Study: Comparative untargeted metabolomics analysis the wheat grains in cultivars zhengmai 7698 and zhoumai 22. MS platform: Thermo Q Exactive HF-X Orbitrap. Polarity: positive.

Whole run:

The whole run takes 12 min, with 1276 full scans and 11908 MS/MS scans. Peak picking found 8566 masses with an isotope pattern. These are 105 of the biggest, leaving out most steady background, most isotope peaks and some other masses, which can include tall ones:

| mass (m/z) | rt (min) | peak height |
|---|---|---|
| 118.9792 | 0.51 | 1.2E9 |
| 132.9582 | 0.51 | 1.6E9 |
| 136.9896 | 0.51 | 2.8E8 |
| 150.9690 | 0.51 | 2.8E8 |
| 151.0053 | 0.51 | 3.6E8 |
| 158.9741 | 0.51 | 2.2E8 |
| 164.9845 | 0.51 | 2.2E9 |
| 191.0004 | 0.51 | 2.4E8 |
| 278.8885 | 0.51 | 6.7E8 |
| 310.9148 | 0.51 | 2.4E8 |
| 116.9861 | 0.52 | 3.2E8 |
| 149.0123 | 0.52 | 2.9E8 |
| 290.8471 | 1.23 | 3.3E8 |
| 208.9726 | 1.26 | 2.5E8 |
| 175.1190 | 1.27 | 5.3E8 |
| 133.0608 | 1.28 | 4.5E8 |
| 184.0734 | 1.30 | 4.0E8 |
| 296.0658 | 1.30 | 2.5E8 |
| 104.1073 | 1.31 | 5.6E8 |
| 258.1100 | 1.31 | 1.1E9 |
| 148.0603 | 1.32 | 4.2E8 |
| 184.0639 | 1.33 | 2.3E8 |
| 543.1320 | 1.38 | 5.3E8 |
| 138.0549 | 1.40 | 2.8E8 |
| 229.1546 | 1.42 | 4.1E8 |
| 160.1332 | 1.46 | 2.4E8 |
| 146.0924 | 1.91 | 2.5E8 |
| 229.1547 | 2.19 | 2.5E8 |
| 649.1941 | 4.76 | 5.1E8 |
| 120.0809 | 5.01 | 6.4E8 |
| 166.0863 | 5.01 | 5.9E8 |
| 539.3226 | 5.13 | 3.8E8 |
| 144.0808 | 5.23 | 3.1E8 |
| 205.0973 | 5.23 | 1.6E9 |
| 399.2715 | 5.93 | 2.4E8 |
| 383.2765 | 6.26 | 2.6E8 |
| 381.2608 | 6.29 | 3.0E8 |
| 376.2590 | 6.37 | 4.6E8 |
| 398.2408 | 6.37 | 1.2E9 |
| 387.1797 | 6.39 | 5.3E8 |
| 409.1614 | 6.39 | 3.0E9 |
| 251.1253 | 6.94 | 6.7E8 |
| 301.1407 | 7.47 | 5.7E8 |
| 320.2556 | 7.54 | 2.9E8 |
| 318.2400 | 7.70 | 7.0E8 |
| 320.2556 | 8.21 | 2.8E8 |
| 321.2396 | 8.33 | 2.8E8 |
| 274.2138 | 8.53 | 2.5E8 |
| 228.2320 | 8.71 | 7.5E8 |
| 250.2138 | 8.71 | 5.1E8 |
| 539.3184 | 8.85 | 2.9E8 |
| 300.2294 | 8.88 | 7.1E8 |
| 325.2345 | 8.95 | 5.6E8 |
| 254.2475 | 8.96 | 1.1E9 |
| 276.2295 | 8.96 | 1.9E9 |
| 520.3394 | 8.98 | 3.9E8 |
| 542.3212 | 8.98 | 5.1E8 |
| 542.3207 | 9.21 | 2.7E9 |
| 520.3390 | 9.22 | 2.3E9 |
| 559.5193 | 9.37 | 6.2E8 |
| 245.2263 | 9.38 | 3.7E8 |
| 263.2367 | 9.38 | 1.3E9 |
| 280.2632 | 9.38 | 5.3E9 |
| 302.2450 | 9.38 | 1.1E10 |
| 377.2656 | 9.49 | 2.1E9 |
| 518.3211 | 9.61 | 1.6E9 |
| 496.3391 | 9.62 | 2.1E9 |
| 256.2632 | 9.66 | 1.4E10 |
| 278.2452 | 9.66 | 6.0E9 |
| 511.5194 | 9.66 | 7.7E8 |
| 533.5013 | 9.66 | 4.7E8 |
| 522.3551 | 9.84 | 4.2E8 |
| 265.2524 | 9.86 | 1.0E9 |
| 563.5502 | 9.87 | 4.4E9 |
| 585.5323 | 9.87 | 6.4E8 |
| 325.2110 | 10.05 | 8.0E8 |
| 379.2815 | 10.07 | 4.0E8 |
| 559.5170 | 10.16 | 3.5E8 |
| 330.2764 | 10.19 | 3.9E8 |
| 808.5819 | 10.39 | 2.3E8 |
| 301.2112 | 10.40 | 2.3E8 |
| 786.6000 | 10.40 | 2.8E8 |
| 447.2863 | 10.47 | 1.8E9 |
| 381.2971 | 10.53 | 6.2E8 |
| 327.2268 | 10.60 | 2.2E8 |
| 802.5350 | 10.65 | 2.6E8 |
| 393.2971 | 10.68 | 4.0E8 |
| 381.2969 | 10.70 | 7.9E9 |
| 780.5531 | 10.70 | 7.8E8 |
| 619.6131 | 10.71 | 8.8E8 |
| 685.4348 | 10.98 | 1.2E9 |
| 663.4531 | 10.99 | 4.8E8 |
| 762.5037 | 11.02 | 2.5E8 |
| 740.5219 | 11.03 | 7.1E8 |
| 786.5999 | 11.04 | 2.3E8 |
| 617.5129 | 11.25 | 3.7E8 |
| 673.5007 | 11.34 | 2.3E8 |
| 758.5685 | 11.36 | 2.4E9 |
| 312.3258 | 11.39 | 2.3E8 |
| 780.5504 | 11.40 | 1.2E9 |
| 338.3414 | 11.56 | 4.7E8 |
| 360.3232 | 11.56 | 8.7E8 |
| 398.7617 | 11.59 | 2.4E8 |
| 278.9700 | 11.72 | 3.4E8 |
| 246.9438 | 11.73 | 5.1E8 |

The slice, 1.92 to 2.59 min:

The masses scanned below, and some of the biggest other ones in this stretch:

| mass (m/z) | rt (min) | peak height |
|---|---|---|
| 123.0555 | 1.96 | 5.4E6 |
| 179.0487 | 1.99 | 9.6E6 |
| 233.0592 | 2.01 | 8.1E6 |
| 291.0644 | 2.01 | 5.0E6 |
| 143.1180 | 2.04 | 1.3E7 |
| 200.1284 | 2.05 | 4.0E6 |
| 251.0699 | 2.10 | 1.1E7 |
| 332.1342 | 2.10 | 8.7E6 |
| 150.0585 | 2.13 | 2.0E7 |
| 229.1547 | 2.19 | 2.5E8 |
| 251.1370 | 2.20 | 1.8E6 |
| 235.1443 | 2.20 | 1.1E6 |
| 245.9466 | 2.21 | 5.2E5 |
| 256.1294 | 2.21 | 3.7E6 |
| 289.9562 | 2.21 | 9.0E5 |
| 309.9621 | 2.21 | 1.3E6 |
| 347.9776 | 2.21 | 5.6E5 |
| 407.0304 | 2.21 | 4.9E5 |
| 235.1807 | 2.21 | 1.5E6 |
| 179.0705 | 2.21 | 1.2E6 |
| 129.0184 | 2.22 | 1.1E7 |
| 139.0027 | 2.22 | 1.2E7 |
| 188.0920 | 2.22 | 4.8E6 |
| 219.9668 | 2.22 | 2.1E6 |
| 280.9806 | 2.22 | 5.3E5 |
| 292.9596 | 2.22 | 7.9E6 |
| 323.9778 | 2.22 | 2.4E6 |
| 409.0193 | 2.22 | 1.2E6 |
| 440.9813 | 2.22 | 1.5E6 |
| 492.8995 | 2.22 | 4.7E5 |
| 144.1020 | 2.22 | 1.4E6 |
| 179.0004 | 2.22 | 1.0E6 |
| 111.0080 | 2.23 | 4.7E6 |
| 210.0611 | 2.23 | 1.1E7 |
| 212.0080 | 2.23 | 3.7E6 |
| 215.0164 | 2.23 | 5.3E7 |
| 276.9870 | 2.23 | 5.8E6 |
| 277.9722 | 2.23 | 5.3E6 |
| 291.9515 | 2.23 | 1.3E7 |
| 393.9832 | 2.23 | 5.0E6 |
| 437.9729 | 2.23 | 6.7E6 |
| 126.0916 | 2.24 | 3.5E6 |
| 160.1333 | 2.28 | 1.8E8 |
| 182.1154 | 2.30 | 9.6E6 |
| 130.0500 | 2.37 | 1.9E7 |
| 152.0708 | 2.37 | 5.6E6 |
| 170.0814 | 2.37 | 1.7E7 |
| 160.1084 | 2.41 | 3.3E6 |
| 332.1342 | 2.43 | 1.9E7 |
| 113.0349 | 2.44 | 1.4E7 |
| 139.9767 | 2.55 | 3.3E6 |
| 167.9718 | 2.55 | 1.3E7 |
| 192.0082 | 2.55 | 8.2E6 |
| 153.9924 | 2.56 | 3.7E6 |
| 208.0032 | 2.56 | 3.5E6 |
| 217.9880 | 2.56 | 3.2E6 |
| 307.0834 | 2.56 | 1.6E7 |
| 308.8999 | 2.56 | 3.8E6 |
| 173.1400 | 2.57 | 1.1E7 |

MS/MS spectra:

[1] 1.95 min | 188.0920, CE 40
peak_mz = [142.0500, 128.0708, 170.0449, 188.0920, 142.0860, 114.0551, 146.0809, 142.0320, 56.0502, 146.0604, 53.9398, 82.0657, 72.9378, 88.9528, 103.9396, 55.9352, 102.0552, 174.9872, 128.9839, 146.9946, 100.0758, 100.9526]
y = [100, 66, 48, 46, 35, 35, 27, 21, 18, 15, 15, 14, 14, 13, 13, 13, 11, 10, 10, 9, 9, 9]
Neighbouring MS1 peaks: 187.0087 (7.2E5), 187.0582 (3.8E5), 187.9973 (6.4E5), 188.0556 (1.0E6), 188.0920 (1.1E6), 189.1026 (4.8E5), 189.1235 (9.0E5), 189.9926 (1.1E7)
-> Composition C8H14NO4+; not identified further. (p = 1.00).
Assigned peaks: 188.0920 precursor; 146.0809 C6H12NO3+ loss of C2H2O; 142.0860 C7H12NO2+ loss of CH2O2; 142.0500 C6H8NO3+ loss of C2H6O; 128.0708 C6H10NO2+ loss of C2H4O2; 114.0551 C5H8NO2+ loss of C3H6O2; 102.0552 C4H8NO2+ loss of C4H6O2; 100.0758 C5H10NO+ loss of C3H4O3; 82.0657 C5H8N+; 56.0502 C3H6N+

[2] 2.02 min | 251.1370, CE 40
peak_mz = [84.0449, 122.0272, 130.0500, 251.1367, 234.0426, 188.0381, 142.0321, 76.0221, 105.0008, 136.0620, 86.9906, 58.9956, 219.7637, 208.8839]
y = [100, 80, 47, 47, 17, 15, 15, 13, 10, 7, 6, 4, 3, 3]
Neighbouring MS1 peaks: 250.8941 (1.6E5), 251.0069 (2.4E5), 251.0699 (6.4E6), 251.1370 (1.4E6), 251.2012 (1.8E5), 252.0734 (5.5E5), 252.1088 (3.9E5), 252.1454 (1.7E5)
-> Composition C11H20N2NaO3+; not identified further. Another ion of the same compound would help confirm this. (p = 0.97).
Assigned peaks: 251.1367 precursor; 130.0500 C5H8NO3+; 84.0449 C4H6NO+

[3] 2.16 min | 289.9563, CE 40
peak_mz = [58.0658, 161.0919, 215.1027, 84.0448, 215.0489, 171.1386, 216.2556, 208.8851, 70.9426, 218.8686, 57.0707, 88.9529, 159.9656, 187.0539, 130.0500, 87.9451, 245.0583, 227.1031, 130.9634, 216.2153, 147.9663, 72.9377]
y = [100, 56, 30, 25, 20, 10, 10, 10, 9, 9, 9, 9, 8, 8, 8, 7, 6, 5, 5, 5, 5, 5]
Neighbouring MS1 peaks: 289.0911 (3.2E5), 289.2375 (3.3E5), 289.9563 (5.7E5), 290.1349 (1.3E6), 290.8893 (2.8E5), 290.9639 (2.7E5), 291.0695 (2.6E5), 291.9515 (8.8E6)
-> By mass alone: 84.0448 C4H6NO+, 58.0658 C3H8N+, 57.0707 C4H9+. Possible markers: 84.0448 (glutamate or glutamine fragment). No formula scored well. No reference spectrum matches. The spectrum may be mixed.

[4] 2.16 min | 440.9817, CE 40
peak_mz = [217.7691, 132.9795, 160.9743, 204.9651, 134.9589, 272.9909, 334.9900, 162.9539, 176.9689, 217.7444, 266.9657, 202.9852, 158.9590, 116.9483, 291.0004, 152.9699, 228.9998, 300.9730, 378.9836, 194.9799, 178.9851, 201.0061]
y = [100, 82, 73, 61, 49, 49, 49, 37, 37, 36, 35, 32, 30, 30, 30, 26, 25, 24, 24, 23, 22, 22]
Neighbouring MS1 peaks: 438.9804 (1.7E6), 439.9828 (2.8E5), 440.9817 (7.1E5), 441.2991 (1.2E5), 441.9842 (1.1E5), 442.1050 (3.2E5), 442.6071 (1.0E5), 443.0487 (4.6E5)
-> Likely inorganic or metal-containing ion. (p = 0.65)

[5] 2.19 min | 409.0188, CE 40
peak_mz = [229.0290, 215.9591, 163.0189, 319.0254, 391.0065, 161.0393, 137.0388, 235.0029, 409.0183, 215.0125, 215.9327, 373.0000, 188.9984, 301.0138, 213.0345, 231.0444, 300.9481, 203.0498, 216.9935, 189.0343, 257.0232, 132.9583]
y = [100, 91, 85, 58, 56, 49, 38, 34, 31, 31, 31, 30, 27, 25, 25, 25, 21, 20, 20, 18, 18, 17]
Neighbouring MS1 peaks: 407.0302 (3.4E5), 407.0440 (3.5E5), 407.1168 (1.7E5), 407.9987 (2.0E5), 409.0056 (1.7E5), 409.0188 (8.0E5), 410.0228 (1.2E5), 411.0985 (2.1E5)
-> Likely metal adduct ion. (p = 0.76)

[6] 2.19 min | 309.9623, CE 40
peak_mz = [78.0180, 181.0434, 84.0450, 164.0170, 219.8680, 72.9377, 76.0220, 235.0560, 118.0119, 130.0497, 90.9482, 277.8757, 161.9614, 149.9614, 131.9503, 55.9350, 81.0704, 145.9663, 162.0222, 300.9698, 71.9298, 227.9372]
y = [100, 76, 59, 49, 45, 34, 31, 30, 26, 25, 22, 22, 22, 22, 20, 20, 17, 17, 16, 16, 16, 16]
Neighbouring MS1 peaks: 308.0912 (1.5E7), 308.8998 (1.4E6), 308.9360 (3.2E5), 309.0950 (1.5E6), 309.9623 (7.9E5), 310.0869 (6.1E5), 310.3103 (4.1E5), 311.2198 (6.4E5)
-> By mass alone: 84.0450 C4H6NO+, 81.0704 C6H9+. Possible markers: 84.0450 (glutamate or glutamine fragment). No formula scored well. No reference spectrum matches. The spectrum may be mixed.

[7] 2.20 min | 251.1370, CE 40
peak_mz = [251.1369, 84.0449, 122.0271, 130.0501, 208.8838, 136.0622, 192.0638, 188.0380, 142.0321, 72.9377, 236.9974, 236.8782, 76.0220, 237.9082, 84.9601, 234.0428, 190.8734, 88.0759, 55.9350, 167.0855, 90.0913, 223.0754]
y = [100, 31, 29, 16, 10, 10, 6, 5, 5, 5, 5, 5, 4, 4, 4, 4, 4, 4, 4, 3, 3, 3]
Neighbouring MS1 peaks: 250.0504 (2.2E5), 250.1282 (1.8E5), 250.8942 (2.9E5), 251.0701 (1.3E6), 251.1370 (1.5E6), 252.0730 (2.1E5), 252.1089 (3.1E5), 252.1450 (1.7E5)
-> Composition C11H20N2NaO3+; not identified further. Another ion of the same compound would help confirm this. The spectrum may be mixed.

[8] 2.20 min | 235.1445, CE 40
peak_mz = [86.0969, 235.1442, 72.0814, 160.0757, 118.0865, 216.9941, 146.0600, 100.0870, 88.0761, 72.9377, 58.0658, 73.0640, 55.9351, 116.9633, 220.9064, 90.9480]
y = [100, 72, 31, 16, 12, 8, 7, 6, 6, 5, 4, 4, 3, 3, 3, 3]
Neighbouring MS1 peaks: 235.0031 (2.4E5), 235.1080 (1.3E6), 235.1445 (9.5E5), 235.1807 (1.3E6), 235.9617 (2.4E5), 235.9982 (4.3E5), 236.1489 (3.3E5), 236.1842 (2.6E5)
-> By mass alone: 100.0870 C4H10N3+, 88.0761 C4H10NO+, 86.0969 C5H12N+, 72.0814 C4H10N+. Possible markers: 86.0969 (leucine or isoleucine immonium). No formula scored well. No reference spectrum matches. The spectrum may be mixed.

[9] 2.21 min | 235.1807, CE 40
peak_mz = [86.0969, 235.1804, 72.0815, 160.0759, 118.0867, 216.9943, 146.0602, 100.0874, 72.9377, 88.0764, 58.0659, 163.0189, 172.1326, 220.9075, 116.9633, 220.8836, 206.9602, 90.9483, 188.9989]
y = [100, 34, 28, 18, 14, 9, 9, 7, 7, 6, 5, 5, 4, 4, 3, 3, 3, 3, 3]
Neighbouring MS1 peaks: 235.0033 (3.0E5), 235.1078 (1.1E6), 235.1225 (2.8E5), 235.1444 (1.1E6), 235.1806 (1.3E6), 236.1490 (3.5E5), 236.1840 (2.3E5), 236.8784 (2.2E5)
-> C14H23N2O+; most likely C14H22N2O as [M+H]+. No structure assigned. (p = 0.86) Class: Carboxylic acids and derivatives. The spectrum may be mixed.
Assigned peaks: 235.1804 precursor; 88.0764 C4H10NO+; 86.0969 C5H12N+; 72.0815 C4H10N+; 58.0659 C3H8N+

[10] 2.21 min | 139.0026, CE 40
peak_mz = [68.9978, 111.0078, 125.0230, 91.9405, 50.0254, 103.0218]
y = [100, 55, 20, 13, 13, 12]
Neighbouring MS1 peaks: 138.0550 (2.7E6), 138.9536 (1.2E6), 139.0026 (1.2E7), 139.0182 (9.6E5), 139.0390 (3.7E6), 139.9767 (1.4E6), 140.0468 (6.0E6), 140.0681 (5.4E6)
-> Composition C6H3O4+; not identified further. Possibly formed in the source. (p = 0.98).
Assigned peaks: 111.0078 C5H3O3+ loss of CO; 68.9978 C3HO2+ loss of C3H2O2

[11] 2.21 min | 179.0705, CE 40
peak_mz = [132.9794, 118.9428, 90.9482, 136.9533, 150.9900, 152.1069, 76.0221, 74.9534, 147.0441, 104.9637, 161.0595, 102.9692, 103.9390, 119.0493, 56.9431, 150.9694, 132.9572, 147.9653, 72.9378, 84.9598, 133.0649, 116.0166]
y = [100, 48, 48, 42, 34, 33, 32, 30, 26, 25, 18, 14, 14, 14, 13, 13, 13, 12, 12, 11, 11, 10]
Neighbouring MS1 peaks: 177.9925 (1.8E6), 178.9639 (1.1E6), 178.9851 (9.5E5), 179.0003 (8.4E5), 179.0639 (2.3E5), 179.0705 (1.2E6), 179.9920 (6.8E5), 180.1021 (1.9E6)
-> No formula scored well. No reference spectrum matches. The spectrum may be mixed.

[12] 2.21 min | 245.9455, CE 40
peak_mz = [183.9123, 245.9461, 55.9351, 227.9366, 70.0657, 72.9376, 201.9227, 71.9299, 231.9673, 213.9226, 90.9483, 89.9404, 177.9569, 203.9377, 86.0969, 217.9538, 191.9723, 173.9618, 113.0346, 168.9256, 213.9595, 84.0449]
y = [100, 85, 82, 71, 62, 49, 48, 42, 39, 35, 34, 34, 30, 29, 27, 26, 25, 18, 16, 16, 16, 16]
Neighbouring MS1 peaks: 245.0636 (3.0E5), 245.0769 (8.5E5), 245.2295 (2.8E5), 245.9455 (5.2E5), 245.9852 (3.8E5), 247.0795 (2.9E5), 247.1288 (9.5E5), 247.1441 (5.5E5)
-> Likely inorganic or metal-containing ion. (p = 0.80) The spectrum may be mixed.

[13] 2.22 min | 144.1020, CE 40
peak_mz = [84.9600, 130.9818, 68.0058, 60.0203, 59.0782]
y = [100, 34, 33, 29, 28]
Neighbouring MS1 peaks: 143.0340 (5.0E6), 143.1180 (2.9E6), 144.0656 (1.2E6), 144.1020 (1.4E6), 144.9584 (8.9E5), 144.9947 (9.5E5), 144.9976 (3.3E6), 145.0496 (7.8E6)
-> Composition C7H14NO2+; not identified further. Much of the strong signal is not assigned to this ion. The spectrum may be mixed.

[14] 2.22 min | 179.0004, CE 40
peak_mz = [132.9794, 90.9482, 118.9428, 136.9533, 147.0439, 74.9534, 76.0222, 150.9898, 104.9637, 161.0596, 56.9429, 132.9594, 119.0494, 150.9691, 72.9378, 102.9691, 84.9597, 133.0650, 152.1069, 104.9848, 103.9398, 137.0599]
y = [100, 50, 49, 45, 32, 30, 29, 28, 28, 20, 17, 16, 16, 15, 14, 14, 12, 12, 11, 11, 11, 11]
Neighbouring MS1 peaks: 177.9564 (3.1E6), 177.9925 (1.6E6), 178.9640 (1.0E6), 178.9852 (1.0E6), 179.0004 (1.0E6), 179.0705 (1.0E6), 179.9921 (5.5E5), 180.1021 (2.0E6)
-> Likely inorganic or metal-containing ion. (p = 0.80) The spectrum may be mixed.

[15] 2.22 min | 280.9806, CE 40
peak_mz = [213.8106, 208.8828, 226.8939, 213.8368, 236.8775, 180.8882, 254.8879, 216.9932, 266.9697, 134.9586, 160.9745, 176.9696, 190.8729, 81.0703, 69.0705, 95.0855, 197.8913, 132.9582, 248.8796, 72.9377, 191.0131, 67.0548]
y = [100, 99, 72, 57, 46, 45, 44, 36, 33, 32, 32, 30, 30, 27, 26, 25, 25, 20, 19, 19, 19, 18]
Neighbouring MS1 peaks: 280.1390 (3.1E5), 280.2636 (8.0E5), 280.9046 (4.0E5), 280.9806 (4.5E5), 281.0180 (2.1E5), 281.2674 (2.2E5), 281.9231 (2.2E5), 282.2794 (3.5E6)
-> Likely inorganic or metal-containing ion. (p = 0.80) The spectrum may be mixed.

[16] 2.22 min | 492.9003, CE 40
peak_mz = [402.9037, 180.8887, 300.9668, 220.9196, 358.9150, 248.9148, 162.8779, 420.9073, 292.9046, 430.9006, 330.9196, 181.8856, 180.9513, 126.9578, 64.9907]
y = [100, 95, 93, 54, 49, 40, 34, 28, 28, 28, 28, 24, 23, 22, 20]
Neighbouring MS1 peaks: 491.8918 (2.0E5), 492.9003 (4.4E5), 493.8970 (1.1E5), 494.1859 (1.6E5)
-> Likely inorganic or metal-containing ion. (p = 0.65)

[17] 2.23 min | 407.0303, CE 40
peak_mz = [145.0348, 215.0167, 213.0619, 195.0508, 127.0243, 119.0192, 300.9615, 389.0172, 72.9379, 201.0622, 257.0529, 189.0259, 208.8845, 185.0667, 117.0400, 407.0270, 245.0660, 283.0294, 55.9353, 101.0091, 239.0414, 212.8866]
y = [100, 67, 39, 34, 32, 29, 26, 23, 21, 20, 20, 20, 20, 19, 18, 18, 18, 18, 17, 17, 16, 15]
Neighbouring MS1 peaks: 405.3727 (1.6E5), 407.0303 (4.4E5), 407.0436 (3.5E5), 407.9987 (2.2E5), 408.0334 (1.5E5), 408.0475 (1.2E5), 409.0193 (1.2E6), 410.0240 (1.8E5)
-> No formula scored well. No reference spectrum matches.

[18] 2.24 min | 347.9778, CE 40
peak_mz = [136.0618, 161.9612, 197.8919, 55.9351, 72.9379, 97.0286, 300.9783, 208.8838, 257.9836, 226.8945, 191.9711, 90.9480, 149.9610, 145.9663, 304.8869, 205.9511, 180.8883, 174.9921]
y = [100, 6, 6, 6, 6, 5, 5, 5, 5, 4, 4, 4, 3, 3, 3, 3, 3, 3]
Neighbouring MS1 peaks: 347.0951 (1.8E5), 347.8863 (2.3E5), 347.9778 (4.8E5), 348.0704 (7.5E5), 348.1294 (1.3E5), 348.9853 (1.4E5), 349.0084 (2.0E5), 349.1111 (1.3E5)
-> Likely inorganic or metal-containing ion. (p = 0.80) The spectrum may be mixed.

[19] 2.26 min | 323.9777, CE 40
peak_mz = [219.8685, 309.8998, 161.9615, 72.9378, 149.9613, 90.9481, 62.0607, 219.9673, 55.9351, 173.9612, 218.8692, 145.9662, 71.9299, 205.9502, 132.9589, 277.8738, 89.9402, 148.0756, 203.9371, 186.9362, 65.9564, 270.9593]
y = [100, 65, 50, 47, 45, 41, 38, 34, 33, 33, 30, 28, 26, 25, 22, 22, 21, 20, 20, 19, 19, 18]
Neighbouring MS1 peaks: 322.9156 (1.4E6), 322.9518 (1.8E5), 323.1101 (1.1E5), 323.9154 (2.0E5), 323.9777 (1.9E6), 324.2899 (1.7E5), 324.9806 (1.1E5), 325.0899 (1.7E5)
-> Likely inorganic or metal-containing ion. (p = 0.80)

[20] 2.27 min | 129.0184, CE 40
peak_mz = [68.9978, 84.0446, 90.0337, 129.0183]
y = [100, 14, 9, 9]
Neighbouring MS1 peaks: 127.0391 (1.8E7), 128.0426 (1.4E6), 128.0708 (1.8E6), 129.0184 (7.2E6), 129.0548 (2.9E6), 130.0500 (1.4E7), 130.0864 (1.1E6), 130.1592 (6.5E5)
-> Ion formula probably C5H5O4+. (p = 0.81).
Assigned peaks: 129.0183 precursor; 68.9978 C3HO2+ loss of C2H4O2

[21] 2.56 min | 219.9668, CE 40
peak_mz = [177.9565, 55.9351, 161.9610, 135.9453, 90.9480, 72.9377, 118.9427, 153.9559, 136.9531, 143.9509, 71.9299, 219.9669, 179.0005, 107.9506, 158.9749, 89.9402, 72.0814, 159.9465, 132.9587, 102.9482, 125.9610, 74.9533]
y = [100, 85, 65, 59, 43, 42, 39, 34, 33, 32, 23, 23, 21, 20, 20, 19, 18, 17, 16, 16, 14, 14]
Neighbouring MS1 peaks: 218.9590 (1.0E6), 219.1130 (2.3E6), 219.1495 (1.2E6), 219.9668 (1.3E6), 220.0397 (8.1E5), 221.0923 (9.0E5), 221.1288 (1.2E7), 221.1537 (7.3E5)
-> Likely inorganic or metal-containing ion. (p = 0.80) The spectrum may be mixed.

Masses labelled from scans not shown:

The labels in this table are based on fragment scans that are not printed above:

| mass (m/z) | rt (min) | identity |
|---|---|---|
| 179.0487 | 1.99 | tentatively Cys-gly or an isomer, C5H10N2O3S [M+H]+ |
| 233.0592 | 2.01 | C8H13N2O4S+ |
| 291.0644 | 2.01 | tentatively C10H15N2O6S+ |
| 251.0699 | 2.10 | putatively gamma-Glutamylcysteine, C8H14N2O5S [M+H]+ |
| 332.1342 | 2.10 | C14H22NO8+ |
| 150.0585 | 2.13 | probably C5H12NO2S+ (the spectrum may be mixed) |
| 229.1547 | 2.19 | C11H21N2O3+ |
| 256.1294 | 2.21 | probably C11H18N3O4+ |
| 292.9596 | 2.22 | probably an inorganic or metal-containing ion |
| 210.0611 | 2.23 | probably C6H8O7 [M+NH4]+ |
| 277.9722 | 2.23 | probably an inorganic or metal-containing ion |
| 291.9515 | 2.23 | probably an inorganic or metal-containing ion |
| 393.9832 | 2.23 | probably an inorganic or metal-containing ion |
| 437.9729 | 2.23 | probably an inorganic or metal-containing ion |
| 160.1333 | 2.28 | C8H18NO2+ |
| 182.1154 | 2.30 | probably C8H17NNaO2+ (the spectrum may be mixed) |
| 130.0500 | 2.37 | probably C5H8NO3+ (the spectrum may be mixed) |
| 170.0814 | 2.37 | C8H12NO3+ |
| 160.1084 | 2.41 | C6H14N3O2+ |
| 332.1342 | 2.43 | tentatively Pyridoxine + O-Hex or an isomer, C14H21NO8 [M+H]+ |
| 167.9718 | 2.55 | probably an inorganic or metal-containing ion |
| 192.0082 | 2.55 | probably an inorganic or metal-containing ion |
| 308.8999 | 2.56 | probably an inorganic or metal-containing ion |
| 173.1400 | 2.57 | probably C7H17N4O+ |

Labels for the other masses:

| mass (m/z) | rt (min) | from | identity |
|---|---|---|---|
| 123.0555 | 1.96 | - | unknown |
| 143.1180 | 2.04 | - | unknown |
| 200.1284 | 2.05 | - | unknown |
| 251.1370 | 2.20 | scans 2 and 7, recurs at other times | probably C11H20N2NaO3+ (perhaps background, or a peak's tail) |
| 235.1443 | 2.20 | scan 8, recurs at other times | unknown (perhaps background, or a peak's tail) |
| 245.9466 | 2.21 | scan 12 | probably an inorganic or metal-containing ion |
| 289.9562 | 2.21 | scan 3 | unknown |
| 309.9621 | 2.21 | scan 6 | unknown |
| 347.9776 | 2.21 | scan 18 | probably an inorganic or metal-containing ion |
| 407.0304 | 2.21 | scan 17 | unknown |
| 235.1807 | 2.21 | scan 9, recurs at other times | probably C14H22N2O [M+H]+ (the spectrum may be mixed) (perhaps background, or a peak's tail) |
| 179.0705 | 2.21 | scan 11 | unknown |
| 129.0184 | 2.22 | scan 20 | tentatively C5H5O4+ |
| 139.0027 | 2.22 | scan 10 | C6H3O4+ |
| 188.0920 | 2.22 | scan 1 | C8H14NO4+ |
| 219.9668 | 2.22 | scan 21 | probably an inorganic or metal-containing ion |
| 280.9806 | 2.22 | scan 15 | probably an inorganic or metal-containing ion |
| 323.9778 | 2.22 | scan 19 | probably an inorganic or metal-containing ion |
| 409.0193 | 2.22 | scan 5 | probably a metal adduct ion |
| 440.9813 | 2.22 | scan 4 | probably an inorganic or metal-containing ion |
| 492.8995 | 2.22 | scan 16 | probably an inorganic or metal-containing ion |
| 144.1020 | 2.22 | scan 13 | probably C7H14NO2+ (the spectrum may be mixed) |
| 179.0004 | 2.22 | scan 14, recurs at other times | probably an inorganic or metal-containing ion (perhaps background, or a peak's tail) |
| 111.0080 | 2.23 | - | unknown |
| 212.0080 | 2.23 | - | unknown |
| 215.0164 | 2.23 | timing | probably [M+Na]+ of the molecule that gives 210.0611 (C6H8O7) |
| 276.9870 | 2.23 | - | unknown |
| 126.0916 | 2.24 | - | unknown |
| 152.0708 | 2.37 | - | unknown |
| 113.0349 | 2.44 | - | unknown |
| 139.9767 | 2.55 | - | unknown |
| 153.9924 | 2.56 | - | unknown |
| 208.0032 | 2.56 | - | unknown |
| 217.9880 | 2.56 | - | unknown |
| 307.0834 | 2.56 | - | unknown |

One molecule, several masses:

- At 2.23 min, 2 masses probably come from one molecule, C6H8O7: 210.0611 [M+NH4]+ and 215.0164 [M+Na]+.